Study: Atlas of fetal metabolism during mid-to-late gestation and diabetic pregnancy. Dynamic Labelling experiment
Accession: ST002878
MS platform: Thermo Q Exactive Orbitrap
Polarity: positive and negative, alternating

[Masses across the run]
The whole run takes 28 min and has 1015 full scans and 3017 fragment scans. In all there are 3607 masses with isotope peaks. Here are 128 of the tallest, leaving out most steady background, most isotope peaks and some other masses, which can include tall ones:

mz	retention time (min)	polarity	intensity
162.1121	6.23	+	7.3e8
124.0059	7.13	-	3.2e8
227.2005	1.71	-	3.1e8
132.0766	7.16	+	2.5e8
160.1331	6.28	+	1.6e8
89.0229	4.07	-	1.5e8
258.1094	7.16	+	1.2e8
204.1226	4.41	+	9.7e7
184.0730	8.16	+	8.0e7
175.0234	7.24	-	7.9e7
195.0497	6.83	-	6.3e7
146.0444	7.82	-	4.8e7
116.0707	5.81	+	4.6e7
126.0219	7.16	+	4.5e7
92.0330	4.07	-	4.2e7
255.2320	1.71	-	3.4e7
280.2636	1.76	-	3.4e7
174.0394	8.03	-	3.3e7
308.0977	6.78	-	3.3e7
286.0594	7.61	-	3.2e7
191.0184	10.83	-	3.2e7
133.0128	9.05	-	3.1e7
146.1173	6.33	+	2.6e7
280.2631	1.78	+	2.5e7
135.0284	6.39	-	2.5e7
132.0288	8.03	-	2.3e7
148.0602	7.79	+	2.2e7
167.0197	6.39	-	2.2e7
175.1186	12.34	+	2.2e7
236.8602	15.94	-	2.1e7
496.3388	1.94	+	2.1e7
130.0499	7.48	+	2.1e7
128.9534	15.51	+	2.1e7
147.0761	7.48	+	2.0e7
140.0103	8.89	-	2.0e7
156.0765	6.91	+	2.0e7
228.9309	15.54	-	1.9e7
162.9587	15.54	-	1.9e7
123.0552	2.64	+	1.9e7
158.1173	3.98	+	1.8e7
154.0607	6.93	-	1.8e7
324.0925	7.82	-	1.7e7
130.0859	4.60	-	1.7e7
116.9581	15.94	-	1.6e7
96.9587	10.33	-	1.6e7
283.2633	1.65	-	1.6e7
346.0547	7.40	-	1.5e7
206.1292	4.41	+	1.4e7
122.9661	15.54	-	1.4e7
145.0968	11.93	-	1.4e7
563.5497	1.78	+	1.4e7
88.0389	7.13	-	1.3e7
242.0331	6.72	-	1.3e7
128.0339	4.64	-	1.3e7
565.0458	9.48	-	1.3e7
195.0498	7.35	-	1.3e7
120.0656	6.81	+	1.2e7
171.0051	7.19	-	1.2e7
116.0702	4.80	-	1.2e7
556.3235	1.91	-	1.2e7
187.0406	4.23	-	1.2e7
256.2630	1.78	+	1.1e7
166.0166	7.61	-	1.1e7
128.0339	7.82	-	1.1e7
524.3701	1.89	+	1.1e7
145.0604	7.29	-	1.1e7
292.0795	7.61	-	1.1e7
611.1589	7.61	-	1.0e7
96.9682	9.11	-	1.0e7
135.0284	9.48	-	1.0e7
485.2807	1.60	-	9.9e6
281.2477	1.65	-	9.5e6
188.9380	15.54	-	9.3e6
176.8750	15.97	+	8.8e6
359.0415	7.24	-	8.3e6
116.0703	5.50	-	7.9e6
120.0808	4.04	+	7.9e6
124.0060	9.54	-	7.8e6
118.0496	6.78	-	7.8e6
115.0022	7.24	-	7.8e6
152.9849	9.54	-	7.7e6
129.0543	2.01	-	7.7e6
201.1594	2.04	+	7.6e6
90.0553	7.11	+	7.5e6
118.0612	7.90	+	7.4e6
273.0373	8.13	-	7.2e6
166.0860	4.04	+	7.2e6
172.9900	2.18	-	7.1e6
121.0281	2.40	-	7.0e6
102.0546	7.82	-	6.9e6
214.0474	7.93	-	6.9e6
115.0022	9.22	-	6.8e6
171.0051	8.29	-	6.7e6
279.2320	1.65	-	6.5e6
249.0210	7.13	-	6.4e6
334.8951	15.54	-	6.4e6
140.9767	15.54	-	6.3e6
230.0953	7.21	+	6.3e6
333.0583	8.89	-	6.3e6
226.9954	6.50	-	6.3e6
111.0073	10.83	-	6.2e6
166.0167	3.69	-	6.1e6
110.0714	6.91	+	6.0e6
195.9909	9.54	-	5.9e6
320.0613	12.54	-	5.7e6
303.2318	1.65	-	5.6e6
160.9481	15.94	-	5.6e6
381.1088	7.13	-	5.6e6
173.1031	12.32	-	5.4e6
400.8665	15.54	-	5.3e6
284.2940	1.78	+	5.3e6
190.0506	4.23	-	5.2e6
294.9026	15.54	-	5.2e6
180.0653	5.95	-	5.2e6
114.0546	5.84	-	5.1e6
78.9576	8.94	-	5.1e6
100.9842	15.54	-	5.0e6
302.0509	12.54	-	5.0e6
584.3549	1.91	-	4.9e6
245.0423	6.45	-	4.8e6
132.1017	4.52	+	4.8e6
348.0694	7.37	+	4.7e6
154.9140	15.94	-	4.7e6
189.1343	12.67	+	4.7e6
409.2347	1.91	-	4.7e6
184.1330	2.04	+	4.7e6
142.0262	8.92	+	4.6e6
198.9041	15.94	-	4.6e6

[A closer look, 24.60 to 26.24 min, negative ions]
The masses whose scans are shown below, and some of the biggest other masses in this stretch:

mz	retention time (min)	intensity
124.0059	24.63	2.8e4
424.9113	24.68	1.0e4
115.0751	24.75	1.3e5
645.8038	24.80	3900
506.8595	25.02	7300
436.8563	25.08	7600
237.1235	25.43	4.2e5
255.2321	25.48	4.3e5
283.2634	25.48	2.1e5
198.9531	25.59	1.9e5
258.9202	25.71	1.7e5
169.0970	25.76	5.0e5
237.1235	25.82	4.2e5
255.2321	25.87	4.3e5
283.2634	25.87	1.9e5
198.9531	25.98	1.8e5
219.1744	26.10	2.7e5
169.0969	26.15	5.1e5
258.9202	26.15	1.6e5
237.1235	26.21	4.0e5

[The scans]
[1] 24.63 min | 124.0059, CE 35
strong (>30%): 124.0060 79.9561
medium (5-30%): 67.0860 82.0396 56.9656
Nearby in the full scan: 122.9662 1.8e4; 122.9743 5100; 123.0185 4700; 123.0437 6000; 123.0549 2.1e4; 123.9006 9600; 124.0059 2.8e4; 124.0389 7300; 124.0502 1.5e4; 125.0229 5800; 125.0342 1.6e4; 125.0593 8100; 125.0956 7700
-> Reads as inorganic or metal-containing ion. Confidence 0.65. The spectrum may be mixed.

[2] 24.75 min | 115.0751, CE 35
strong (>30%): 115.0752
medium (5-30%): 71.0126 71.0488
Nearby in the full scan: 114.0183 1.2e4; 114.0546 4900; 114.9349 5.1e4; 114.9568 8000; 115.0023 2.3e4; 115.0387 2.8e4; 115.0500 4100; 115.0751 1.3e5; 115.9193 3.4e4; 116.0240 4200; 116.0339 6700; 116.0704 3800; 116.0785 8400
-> Ion formula probably C6H11O2-.

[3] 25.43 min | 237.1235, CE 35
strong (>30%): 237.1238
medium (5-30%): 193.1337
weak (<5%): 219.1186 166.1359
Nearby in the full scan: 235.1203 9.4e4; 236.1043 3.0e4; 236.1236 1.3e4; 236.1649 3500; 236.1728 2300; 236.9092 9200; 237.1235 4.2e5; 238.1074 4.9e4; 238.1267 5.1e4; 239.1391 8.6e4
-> Ion formula probably C12H17N2O3-. Confidence 0.72.
Peaks: 237.1238 = C12H17N2O3- (precursor) | 193.1337 = C11H17N2O- (CO2 lost)

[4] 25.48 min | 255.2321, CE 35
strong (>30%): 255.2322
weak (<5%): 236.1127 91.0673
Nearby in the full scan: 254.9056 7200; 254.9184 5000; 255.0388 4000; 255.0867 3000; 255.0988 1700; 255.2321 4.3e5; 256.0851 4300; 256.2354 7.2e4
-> Ion formula probably C16H31O2-. This scan alone may not settle the call.

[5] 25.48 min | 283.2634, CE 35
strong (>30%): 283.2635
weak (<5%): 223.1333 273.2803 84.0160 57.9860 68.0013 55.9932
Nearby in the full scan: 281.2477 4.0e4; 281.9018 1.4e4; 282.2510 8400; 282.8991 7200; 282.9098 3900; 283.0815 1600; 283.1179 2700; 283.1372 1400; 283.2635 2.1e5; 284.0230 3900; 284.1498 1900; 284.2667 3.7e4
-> Ion formula probably C18H35O2-.

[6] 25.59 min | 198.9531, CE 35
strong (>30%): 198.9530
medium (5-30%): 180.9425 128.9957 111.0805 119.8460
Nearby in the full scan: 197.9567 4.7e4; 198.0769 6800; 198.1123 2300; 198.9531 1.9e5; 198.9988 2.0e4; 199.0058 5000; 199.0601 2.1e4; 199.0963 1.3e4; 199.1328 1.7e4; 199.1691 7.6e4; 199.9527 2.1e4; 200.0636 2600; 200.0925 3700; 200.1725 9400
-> Reads as inorganic or metal-containing ion. This scan alone may not settle the call. Confidence 0.78.

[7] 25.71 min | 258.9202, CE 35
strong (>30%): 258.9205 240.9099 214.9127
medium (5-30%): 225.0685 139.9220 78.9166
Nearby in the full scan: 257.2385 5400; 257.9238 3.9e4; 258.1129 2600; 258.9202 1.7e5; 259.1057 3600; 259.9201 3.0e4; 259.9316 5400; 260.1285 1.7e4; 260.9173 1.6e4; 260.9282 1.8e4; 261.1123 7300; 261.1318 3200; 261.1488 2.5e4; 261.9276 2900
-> Reads as inorganic or metal-containing ion. Confidence 0.65.

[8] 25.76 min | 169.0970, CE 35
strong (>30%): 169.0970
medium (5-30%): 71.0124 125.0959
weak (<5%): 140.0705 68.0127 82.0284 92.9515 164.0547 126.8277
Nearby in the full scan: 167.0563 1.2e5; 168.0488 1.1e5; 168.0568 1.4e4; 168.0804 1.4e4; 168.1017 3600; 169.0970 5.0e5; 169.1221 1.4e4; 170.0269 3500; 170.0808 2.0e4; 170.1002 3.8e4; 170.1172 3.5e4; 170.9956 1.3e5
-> Composition C8H13N2O2-; not identified further. This scan alone may not settle the call.

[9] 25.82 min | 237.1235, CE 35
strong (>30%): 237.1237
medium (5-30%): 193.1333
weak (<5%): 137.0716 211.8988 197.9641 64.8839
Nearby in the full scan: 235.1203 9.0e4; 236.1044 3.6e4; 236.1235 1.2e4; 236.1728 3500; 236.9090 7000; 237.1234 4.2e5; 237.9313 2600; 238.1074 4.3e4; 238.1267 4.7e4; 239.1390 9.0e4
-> Ion formula probably C12H17N2O3-.

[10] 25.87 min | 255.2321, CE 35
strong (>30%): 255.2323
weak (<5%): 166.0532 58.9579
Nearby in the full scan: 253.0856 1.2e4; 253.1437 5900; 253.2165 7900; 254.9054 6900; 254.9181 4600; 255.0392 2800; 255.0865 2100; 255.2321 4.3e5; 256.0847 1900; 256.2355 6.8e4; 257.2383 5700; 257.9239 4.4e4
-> Composition C16H31O2-; not identified further. This scan alone may not settle the call.

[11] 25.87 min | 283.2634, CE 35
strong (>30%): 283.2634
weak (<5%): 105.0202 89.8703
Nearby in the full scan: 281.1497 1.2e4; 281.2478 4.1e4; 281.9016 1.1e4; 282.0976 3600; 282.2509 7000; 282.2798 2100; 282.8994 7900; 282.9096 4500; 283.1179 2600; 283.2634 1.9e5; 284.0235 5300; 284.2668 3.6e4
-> Composition C18H35O2-; not identified further. This scan alone may not settle the call.

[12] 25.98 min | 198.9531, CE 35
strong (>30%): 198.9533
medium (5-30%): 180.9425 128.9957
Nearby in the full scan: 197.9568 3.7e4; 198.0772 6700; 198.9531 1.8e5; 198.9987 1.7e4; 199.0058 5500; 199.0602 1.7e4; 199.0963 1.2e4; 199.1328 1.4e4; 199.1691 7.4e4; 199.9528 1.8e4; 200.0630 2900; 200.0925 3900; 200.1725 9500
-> Reads as inorganic or metal-containing ion. This scan alone may not settle the call. Confidence 0.78.

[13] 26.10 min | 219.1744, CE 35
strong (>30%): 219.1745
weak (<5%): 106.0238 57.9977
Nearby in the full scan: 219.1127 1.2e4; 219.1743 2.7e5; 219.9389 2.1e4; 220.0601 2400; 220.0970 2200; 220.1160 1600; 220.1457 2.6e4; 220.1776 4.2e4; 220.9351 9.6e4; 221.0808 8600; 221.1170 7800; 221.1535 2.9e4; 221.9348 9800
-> Ion formula probably C15H23O-. This scan alone may not settle the call.

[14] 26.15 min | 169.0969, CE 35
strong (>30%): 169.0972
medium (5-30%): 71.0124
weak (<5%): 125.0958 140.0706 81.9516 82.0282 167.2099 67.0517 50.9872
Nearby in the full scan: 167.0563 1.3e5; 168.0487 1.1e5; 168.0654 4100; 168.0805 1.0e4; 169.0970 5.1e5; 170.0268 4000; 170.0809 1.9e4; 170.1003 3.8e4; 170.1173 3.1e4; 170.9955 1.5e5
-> Ion formula probably C8H13N2O2-. This spectrum alone may not be enough to confirm it.

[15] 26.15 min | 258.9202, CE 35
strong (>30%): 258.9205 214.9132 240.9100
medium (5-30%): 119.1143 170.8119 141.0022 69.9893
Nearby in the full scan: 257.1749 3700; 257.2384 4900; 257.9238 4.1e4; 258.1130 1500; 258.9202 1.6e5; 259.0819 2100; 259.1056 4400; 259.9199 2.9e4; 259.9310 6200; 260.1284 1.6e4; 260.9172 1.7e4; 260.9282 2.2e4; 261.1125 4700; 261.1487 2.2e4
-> Reads as inorganic or metal-containing ion. Confidence 0.65.

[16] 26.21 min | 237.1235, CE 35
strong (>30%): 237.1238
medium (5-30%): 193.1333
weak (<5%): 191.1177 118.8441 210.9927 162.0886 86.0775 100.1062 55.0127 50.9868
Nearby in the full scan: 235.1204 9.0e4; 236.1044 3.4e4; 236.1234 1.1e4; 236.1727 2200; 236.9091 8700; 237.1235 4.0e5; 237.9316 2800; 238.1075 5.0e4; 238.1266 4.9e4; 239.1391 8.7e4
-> Ion formula probably C12H17N2O3-. This scan alone may not settle the call.

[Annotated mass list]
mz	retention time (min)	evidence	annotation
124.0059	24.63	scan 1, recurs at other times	probably an inorganic or metal-containing ion (perhaps background, or a peak's tail)
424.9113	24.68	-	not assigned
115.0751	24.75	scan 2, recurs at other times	tentatively C6H11O2- (perhaps background, or a peak's tail)
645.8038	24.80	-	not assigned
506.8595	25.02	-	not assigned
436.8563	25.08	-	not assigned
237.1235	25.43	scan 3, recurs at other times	tentatively C12H17N2O3- (perhaps background, or a peak's tail)
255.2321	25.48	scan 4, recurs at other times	tentatively C16H31O2- (perhaps background, or a peak's tail)
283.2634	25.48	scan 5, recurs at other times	tentatively C18H35O2- (perhaps background, or a peak's tail)
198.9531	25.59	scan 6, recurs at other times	probably an inorganic or metal-containing ion (perhaps background, or a peak's tail)
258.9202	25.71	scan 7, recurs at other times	probably an inorganic or metal-containing ion (perhaps background, or a peak's tail)
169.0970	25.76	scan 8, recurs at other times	probably C8H13N2O2- (perhaps background, or a peak's tail)
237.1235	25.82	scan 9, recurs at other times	tentatively C12H17N2O3- (perhaps background, or a peak's tail)
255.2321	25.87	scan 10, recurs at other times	probably C16H31O2- (perhaps background, or a peak's tail)
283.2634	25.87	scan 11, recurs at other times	probably C18H35O2- (perhaps background, or a peak's tail)
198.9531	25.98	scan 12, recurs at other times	probably an inorganic or metal-containing ion (perhaps background, or a peak's tail)
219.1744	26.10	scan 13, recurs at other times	tentatively C15H23O- (perhaps background, or a peak's tail)
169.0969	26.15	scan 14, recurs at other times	tentatively C8H13N2O2- (perhaps background, or a peak's tail)
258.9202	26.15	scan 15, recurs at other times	probably an inorganic or metal-containing ion (perhaps background, or a peak's tail)
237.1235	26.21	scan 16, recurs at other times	tentatively C12H17N2O3- (perhaps background, or a peak's tail)